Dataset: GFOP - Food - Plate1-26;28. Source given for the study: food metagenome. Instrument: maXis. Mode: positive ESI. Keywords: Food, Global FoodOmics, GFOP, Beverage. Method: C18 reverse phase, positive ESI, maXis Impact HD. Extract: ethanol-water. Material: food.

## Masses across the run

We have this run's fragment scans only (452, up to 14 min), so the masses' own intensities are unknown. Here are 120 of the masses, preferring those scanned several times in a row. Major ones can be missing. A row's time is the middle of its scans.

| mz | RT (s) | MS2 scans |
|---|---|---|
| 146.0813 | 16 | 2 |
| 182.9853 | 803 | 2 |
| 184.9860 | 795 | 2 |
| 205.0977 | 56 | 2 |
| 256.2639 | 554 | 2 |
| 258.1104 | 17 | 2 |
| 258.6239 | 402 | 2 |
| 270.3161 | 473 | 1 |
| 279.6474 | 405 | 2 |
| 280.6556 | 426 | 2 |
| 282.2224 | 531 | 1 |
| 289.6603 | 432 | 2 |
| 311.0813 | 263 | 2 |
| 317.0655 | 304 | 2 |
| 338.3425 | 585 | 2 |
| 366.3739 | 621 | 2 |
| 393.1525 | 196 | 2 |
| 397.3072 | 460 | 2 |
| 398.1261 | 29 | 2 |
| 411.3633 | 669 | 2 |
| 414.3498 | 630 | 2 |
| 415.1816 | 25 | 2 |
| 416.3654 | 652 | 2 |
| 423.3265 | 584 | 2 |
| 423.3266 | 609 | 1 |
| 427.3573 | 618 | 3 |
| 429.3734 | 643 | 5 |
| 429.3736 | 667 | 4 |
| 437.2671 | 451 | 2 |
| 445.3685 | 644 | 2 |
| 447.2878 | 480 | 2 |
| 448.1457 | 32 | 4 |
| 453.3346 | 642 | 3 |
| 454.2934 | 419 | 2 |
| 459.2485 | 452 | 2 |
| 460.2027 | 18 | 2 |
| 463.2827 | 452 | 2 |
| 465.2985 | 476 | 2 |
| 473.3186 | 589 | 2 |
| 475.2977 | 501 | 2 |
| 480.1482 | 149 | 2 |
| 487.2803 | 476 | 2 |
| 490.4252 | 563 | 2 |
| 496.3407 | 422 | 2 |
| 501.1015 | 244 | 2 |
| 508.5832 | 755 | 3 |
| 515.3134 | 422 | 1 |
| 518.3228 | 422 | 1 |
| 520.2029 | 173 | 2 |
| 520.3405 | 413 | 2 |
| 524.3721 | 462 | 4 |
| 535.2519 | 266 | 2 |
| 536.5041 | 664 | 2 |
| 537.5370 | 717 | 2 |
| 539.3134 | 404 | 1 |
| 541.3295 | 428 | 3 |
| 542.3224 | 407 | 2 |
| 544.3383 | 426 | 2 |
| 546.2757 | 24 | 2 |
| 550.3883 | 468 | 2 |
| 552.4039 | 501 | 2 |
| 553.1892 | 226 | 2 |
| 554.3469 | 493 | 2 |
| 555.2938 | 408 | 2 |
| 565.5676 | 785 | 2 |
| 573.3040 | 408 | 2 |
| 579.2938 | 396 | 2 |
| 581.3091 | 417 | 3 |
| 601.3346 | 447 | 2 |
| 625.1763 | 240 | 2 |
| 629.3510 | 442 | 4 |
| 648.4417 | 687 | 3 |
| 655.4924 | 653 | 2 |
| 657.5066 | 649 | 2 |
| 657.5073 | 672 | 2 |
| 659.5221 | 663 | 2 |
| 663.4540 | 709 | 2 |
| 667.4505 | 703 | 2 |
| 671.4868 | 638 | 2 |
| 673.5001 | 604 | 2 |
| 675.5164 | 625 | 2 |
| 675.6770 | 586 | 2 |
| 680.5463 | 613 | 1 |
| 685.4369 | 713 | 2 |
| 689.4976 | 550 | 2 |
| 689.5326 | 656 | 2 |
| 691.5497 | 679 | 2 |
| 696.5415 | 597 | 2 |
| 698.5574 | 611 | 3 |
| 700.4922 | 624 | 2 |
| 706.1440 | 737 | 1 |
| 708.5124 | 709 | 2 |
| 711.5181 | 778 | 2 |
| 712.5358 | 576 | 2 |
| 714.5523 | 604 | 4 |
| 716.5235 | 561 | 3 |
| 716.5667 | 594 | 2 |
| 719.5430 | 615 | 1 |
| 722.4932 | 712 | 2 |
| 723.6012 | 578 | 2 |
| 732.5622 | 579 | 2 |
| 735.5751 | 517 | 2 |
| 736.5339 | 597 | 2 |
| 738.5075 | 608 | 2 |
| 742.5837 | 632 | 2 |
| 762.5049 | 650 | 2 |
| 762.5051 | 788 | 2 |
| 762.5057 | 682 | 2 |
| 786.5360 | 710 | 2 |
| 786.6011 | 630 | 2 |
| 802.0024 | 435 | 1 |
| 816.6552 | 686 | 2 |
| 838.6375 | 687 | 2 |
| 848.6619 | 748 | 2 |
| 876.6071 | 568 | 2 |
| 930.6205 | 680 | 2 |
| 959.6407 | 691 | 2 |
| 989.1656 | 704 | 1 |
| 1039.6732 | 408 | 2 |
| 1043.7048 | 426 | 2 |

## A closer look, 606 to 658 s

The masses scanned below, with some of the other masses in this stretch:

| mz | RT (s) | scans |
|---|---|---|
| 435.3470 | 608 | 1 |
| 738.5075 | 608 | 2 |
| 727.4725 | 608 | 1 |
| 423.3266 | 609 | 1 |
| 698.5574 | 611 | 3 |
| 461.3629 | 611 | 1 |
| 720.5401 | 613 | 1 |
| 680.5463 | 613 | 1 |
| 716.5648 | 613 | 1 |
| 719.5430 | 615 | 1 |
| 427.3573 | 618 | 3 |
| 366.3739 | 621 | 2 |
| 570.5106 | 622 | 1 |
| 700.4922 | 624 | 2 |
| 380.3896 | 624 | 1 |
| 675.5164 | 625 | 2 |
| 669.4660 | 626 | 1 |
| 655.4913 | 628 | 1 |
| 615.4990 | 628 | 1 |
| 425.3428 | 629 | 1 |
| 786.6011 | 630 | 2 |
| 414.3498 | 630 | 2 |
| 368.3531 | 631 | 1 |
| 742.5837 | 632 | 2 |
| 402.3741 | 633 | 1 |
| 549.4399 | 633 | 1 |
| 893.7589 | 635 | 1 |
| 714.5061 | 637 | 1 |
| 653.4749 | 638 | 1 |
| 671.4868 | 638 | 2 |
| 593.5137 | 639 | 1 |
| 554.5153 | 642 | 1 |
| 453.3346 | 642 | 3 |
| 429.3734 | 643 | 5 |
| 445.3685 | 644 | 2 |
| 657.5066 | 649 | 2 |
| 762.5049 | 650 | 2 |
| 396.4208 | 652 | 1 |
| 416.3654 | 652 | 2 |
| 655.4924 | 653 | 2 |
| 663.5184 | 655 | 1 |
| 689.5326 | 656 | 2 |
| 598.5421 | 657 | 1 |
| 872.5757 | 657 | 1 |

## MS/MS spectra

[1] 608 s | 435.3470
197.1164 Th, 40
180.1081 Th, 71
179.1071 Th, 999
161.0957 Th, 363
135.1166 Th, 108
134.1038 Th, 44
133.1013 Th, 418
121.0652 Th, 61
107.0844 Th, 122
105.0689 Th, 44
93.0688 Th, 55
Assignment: [M+H]+ of C27H46O4; a weak lead is 3-O-palmitoylloliolide, CCCCCCCCCCCCCCCC(=O)OC1CC(C)(C)C2=CC(=O)OC2(C)C1 or something close to it. Estimated probability 0.52.
Peak assignments: 179.1071: C11H15O2+; 161.0957: C11H13O+; 135.1166: C10H15+; 133.1013: C10H13+; 121.0652: C8H9O+

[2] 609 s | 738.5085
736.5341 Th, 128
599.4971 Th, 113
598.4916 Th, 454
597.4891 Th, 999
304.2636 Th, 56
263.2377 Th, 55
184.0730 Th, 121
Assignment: Ion formula C41H73NO8P+; adduct and structure open. Estimated probability 1.00. Class: Glycerophospholipids.
Peak assignments: 597.4891: C39H65O4+; 304.2636: C20H34NO+; 263.2377: C18H31O+; 184.0730: C5H15NO4P+

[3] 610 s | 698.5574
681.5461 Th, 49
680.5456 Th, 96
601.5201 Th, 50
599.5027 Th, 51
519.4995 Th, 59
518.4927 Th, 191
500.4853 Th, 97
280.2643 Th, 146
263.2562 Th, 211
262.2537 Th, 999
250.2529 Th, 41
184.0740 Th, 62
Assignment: C40H76NO8+; most likely C40H75NO8 as [M+H]+. No structure assigned. Estimated probability 0.98. Class: Sphingolipids.
Peak assignments: 680.5456: C40H74NO7+ (H2O lost); 601.5201: C39H69O4+; 599.5027: C39H67O4+; 518.4927: C34H64NO2+; 280.2643: C18H34NO+; 262.2537: C18H32N+; 250.2529: C17H32N+

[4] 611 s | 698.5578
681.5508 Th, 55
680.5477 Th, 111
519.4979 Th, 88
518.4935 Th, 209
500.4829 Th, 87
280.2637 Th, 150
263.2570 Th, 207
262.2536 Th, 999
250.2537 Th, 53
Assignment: C40H76NO8+; most likely C40H75NO8 as [M+H]+. No structure assigned. Estimated probability 0.99. Class: Sphingolipids.
Peak assignments: 680.5477: C40H74NO7+ (H2O lost); 518.4935: C34H64NO2+; 500.4829: C34H62NO+; 280.2637: C18H34NO+; 262.2536: C18H32N+; 250.2537: C17H32N+

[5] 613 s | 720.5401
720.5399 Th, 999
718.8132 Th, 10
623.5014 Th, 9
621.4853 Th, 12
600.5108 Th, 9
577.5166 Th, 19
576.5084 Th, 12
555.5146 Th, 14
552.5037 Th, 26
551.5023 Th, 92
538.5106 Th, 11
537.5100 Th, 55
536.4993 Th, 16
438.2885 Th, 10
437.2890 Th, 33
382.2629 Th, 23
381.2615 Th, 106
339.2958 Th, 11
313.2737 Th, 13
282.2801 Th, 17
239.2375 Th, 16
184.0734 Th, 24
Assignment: Elutes with scan 3, and the two masses fit one molecule, C40H75NO8, as [M+H]+ there and [M+Na]+ here. Likely the lipid HexCer 34:2;O2 (C40H75NO8, [M+Na]+). This ion alone may not settle the call. Estimated probability 0.80.
Peak assignments: 720.5399: C40H75NNaO8+ (precursor); 577.5166: C35H70NaO4+; 555.5146: C38H67O2+; 381.2615: C20H38NaO5+; 313.2737: C19H37O3+; 282.2801: C18H36NO+; 239.2375: C16H31O+

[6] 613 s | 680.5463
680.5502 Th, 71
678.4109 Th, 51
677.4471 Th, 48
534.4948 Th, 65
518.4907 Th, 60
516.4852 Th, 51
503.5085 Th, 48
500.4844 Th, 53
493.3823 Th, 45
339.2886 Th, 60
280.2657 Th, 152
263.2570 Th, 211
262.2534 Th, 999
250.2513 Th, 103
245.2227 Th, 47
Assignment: Comes out with scan 3, and the two masses fit one molecule, C40H75NO8, as [M+H]+ there and [M+H-H2O]+ here. A weak lead: HexCer 34:2;O2, C40H75NO8, [M+H-H2O]+. This ion alone may not settle the call. Estimated probability 0.55.
Peak assignments: 680.5502: C40H74NO7+ (precursor); 500.4844: C34H62NO+; 339.2886: C21H39O3+; 262.2534: C18H32N+

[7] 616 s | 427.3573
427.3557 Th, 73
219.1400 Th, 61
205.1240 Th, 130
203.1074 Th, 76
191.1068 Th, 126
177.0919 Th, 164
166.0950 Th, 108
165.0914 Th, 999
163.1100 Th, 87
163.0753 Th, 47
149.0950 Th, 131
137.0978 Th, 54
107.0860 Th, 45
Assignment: Tentative composition C29H47O2+. This spectrum alone may not be enough to confirm it. Estimated probability 0.56.
Structure candidates for C29H46O2 [M+H]+, most likely first: Stigmast-4-ene-3,6-dione, CCC(CCC(C)C1CCC2C3CC(=O)C4=CC(=O)CCC4(C)C3CCC12C)C(C)C (0.21); CCC(CCC(C)C1CCC2(C)C1CCC1C2CC(=O)C2=CC(=O)CCC21C)C(C)C (0.03); not listed (0.76)
Peak assignments: 427.3557: C29H47O2+ (precursor); 203.1074: C13H15O2+; 191.1068: C12H15O2+; 177.0919: C11H13O2+; 165.0914: C10H13O2+; 163.0753: C10H11O2+; 107.0860: C8H11+

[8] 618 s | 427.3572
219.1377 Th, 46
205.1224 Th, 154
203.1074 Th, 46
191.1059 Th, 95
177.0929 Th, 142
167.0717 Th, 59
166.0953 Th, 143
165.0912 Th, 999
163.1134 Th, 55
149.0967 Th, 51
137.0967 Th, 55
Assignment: Ion formula C29H47O2+; adduct and structure open. Estimated probability 0.94. Class: Prenol lipids.
Structure candidates for C29H46O2 [M+H]+, most likely first: CC(C)=CCCC(C)=CCCC(C)CCCC1(C)CCc2c(C)c(O)c(C)c(C)c2O1 (0.48); not listed (0.52)
Peak assignments: 219.1377: C14H19O2+; 205.1224: C13H17O2+; 203.1074: C13H15O2+; 165.0912: C10H13O2+; 149.0967: C10H13O+; 137.0967: C9H13O+

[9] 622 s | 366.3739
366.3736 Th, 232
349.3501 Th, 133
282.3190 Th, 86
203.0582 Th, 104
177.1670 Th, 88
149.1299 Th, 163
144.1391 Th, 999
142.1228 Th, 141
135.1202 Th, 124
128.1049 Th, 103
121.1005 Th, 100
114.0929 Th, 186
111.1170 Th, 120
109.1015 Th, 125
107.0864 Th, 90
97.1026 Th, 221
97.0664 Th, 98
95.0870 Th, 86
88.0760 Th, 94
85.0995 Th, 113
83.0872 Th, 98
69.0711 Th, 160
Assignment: C24H48NO+; most likely C24H47NO as [M+H]+. No structure assigned. A better scan would help confirm this. Estimated probability 0.76.
Peak assignments: 366.3736: C24H48NO+ (precursor); 144.1391: C8H18NO+; 142.1228: C8H16NO+; 121.1005: C9H13+; 111.1170: C8H15+; 109.1015: C8H13+; 107.0864: C8H11+; 88.0760: C4H10NO+

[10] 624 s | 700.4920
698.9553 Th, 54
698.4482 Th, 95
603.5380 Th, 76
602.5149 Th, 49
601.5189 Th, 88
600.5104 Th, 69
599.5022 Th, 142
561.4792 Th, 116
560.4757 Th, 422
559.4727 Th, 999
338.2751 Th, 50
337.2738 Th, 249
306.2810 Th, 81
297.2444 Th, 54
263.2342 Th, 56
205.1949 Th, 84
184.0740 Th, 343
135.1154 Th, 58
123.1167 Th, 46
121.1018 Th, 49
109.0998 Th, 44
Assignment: Ion formula C38H71NO8P+; adduct and structure open. Estimated probability 1.00. Class: Glycerophospholipids.
Peak assignments: 602.5149: C38H68NO4+ (H3PO4 lost); 600.5104: C35H71NO4P+ (C3O4 lost); 559.4727: C36H63O4+; 337.2738: C21H37O3+; 205.1949: C15H25+; 184.0740: C5H15NO4P+; 123.1167: C9H15+; 121.1018: C9H13+

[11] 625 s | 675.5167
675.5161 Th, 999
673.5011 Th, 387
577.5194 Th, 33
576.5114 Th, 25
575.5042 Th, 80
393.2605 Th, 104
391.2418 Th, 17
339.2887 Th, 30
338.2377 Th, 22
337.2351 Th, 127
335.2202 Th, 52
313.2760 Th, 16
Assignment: Ion formula C39H72NaO7+; adduct and structure open.

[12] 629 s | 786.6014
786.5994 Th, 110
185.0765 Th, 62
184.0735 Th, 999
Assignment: Tentative composition C44H85NO8P+. Estimated probability 0.86. Class: Glycerophospholipids.
Peak assignments: 786.5994: C44H85NO8P+ (precursor); 184.0735: C5H15NO4P+

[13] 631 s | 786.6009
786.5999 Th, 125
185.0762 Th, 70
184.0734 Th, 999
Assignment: Ion formula C44H85NO8P+; adduct and structure open. Estimated probability 1.00. Class: Glycerophospholipids.
Peak assignments: 786.5999: C44H85NO8P+ (precursor); 184.0734: C5H15NO4P+

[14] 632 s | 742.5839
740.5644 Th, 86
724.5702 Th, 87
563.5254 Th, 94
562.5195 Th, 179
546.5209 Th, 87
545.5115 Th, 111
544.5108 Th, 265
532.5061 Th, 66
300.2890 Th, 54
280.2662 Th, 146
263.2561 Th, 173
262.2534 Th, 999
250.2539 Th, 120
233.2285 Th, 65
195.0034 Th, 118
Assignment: C42H80NO9+; most likely C42H79NO9 as [M+H]+. No structure assigned. Estimated probability 0.98. Class: Sphingolipids.
Peak assignments: 562.5195: C36H68NO3+; 544.5108: C36H66NO2+; 300.2890: C18H38NO2+; 262.2534: C18H32N+; 250.2539: C17H32N+

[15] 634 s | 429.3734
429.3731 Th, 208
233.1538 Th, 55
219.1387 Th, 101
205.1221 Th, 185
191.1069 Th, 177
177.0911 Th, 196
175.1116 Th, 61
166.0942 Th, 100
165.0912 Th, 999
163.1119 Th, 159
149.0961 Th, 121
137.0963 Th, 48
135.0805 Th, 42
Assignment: C29H49O2+; most likely C29H48O2 as [M+H]+. No structure assigned. Estimated probability 0.73. Class: Prenol lipids.
Peak assignments: 429.3731: C29H49O2+ (precursor); 233.1538: C15H21O2+; 219.1387: C14H19O2+; 205.1221: C13H17O2+; 191.1069: C12H15O2+; 177.0911: C11H13O2+; 175.1116: C12H15O+; 165.0912: C10H13O2+; 163.1119: C11H15O+; 149.0961: C10H13O+; 137.0963: C9H13O+; 135.0805: C9H11O+

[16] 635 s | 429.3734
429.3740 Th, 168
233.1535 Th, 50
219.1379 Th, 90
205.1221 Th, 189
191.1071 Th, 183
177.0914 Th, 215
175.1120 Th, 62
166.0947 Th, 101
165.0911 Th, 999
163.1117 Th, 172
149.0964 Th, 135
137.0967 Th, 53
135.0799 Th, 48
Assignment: C29H49O2+; most likely C29H48O2 as [M+H]+. No structure assigned. Estimated probability 0.73. Class: Prenol lipids.
Peak assignments: 429.3740: C29H49O2+ (precursor); 233.1535: C15H21O2+; 219.1379: C14H19O2+; 205.1221: C13H17O2+; 191.1071: C12H15O2+; 177.0914: C11H13O2+; 175.1120: C12H15O+; 165.0911: C10H13O2+; 163.1117: C11H15O+; 149.0964: C10H13O+; 137.0967: C9H13O+; 135.0799: C9H11O+

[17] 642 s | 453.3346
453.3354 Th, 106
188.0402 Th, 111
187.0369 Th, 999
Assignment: Tentative composition C28H46NaO3+. Estimated probability 0.58.
Structure candidates for C28H46O3 [M+Na]+, most likely first: Cc1c(O)cc2c(c1C=O)OC(C)(CCCC(C)CCCC(C)CCCC(C)C)CC2 (0.11); Cc1cc(O)c(C=O)c2c1OC(C)(CCCC(C)CCCC(C)CCCC(C)C)CC2 (0.10); CC(=O)c1c(O)ccc2c1OC(C)(CCCC(C)CCCC(C)CCCC(C)C)CC2 (0.06); CC(=O)c1cc2c(cc1O)OC(C)(CCCC(C)CCCC(C)CCCC(C)C)CC2 (0.04); not listed (0.69)
Peak assignments: 453.3354: C28H46NaO3+ (precursor); 187.0369: C9H8NaO3+

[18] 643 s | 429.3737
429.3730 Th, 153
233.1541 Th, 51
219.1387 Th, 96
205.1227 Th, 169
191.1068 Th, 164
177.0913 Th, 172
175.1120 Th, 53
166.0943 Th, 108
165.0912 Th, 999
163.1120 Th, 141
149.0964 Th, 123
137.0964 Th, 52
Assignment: Ion formula C29H49O2+; adduct and structure open. Estimated probability 0.96. Class: Prenol lipids.
Peak assignments: 429.3730: C29H49O2+ (precursor); 233.1541: C15H21O2+; 219.1387: C14H19O2+; 205.1227: C13H17O2+; 191.1068: C12H15O2+; 177.0913: C11H13O2+; 175.1120: C12H15O+; 165.0912: C10H13O2+; 163.1120: C11H15O+; 149.0964: C10H13O+; 137.0964: C9H13O+

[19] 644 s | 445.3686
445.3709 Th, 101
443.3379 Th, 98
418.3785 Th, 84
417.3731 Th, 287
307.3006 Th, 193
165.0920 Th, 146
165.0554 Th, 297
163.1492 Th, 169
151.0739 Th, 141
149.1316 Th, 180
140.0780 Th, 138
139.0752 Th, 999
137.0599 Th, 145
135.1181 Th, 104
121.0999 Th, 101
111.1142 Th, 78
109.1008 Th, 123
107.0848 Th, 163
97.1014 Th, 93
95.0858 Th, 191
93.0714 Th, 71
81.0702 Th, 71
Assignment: Ion formula C29H49O3+; adduct and structure open. Estimated probability 0.98.
Structure candidates for C29H48O3 [M+H]+, most likely first: Cc1c(C)c2c(c(C=O)c1O)CCC(C)(CCCC(C)CCCC(C)CCCC(C)C)O2 (0.08); CC(=CCC1=C(C)C(=O)C2(C)OC2(C)C1=O)CCCC(C)CCCC(C)CCCC(C)C (0.04); not listed (0.88)
Peak assignments: 445.3709: C29H49O3+ (precursor); 417.3731: C28H49O2+ (CO lost); 307.3006: C21H39O+; 165.0920: C10H13O2+; 165.0554: C9H9O3+; 163.1492: C12H19+; 139.0752: C8H11O2+; 137.0599: C8H9O2+; 109.1008: C8H13+; 107.0848: C8H11+; 97.1014: C7H13+; 95.0858: C7H11+; 81.0702: C6H9+

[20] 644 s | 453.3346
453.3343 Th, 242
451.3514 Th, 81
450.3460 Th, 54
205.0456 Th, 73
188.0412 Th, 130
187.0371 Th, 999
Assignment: Tentative composition C28H46NaO3+. Estimated probability 0.58.
Structure candidates for C28H46O3 [M+Na]+, most likely first: Cc1c(O)cc2c(c1C=O)OC(C)(CCCC(C)CCCC(C)CCCC(C)C)CC2 (0.11); Cc1cc(O)c(C=O)c2c1OC(C)(CCCC(C)CCCC(C)CCCC(C)C)CC2 (0.10); CC(=O)c1c(O)ccc2c1OC(C)(CCCC(C)CCCC(C)CCCC(C)C)CC2 (0.06); CC(=O)c1cc2c(cc1O)OC(C)(CCCC(C)CCCC(C)CCCC(C)C)CC2 (0.04); not listed (0.69)
Peak assignments: 453.3343: C28H46NaO3+ (precursor); 187.0371: C9H8NaO3+

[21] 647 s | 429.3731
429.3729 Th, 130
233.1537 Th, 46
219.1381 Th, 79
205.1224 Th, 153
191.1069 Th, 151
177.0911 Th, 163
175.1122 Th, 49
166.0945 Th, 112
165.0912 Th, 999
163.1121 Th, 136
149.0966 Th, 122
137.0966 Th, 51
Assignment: C29H49O2+; most likely C29H48O2 as [M+H]+. No structure assigned. Estimated probability 0.74. Class: Prenol lipids.
Peak assignments: 429.3729: C29H49O2+ (precursor); 233.1537: C15H21O2+; 219.1381: C14H19O2+; 205.1224: C13H17O2+; 191.1069: C12H15O2+; 177.0911: C11H13O2+; 175.1122: C12H15O+; 165.0912: C10H13O2+; 163.1121: C11H15O+; 149.0966: C10H13O+; 137.0966: C9H13O+

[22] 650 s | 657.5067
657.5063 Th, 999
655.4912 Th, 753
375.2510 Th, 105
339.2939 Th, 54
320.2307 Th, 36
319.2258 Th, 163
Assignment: Ion formula C39H70NaO6+; adduct and structure open.

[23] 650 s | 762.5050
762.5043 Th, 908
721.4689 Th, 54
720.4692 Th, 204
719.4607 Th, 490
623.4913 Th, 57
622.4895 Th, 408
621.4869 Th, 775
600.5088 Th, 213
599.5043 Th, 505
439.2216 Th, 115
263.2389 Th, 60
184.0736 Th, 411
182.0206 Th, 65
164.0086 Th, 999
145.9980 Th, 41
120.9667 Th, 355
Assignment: Ion formula C41H74NNaO8P+; adduct and structure open. Estimated probability 0.95. Class: Glycerophospholipids.
Peak assignments: 762.5043: C41H74NNaO8P+ (precursor); 720.4692: C39H70NaO8P+•; 719.4607: C39H69NaO8P+ (C2H5N lost); 599.5043: C39H67O4+; 439.2216: C21H37NaO6P+; 164.0086: C2H8NNaO4P+; 145.9980: C2H6NNaO3P+

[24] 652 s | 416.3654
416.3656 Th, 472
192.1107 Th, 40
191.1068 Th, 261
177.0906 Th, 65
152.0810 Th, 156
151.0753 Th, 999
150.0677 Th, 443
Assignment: Ranked ion formulas (unconfirmed): C24H51NO2P+ 0.12. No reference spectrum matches.

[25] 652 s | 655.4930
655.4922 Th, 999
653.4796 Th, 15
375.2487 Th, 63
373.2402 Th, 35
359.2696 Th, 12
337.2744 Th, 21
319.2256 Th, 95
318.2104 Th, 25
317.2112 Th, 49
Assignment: C39H68NaO6+; most likely C39H68O6 as [M+Na]+. No structure assigned. A better scan would help confirm this. Estimated probability 0.70.
Peak assignments: 655.4922: C39H68NaO6+ (precursor); 337.2744: C21H37O3+; 319.2256: C18H32NaO3+; 317.2112: C20H29O3+

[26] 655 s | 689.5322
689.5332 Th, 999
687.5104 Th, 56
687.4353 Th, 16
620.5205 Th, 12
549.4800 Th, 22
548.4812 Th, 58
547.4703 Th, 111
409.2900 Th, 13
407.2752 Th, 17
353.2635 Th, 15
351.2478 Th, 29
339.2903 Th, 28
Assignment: Tentative composition C40H74NaO7+.
Peak assignments: 689.5332: C40H74NaO7+ (precursor); 548.4812: C35H64O4+•; 547.4703: C33H64NaO4+; 339.2903: C21H39O3+

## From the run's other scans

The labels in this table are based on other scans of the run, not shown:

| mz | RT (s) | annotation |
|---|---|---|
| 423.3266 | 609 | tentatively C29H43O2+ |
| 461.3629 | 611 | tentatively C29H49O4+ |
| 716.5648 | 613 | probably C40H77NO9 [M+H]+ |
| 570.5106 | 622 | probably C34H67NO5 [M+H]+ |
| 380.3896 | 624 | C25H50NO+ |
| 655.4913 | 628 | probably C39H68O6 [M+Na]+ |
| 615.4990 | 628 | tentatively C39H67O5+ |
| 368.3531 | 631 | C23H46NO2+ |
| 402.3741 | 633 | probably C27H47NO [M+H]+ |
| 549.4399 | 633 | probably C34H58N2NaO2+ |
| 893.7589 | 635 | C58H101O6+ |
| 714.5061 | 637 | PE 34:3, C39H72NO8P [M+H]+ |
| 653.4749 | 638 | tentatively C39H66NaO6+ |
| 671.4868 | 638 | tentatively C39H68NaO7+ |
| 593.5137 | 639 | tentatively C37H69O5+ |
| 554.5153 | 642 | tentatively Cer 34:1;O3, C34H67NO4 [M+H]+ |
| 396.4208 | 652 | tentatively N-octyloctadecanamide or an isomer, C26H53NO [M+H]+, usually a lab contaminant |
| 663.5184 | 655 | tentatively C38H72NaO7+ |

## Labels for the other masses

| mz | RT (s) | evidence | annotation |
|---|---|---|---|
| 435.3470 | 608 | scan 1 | tentatively 3-O-palmitoylloliolide or an isomer, C27H46O4 [M+H]+ |
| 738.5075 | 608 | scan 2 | C41H73NO8P+ |
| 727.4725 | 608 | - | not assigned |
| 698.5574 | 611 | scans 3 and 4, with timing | probably [M+H]+ of the molecule that gives 720.5401 (likely HexCer 34:2;O2) |
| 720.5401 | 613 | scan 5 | likely HexCer 34:2;O2, C40H75NO8 [M+Na]+ |
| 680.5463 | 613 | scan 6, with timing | tentatively HexCer 34:2;O2, C40H75NO8 [M+H-H2O]+, though it may just be [M+H-2H2O]+ of the molecule that gives 716.5648 (C40H77NO9) |
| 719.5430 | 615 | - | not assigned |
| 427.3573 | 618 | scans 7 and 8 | tentatively C29H47O2+ |
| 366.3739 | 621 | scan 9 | probably C24H47NO [M+H]+ |
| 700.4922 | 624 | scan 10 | C38H71NO8P+ |
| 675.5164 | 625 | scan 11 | probably C39H72NaO7+ |
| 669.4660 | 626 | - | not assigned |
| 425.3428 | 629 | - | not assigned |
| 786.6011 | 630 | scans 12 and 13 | tentatively C44H85NO8P+ |
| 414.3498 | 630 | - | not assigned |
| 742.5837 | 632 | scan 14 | probably C42H79NO9 [M+H]+ |
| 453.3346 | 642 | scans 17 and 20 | tentatively C28H46NaO3+ |
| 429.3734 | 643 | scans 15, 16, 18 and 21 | probably C29H48O2 [M+H]+ |
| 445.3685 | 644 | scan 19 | C29H49O3+ |
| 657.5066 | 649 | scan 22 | probably C39H70NaO6+ |
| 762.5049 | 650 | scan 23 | C41H74NNaO8P+ |
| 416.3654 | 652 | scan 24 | not assigned |
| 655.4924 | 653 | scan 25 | probably C39H68O6 [M+Na]+ |
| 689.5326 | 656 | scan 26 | tentatively C40H74NaO7+ |
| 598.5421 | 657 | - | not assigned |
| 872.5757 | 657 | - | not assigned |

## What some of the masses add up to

- At 613 s, 2 masses probably come from one molecule, likely HexCer 34:2;O2 (C40H75NO8): 720.5401 [M+Na]+ and 698.5574 [M+H]+.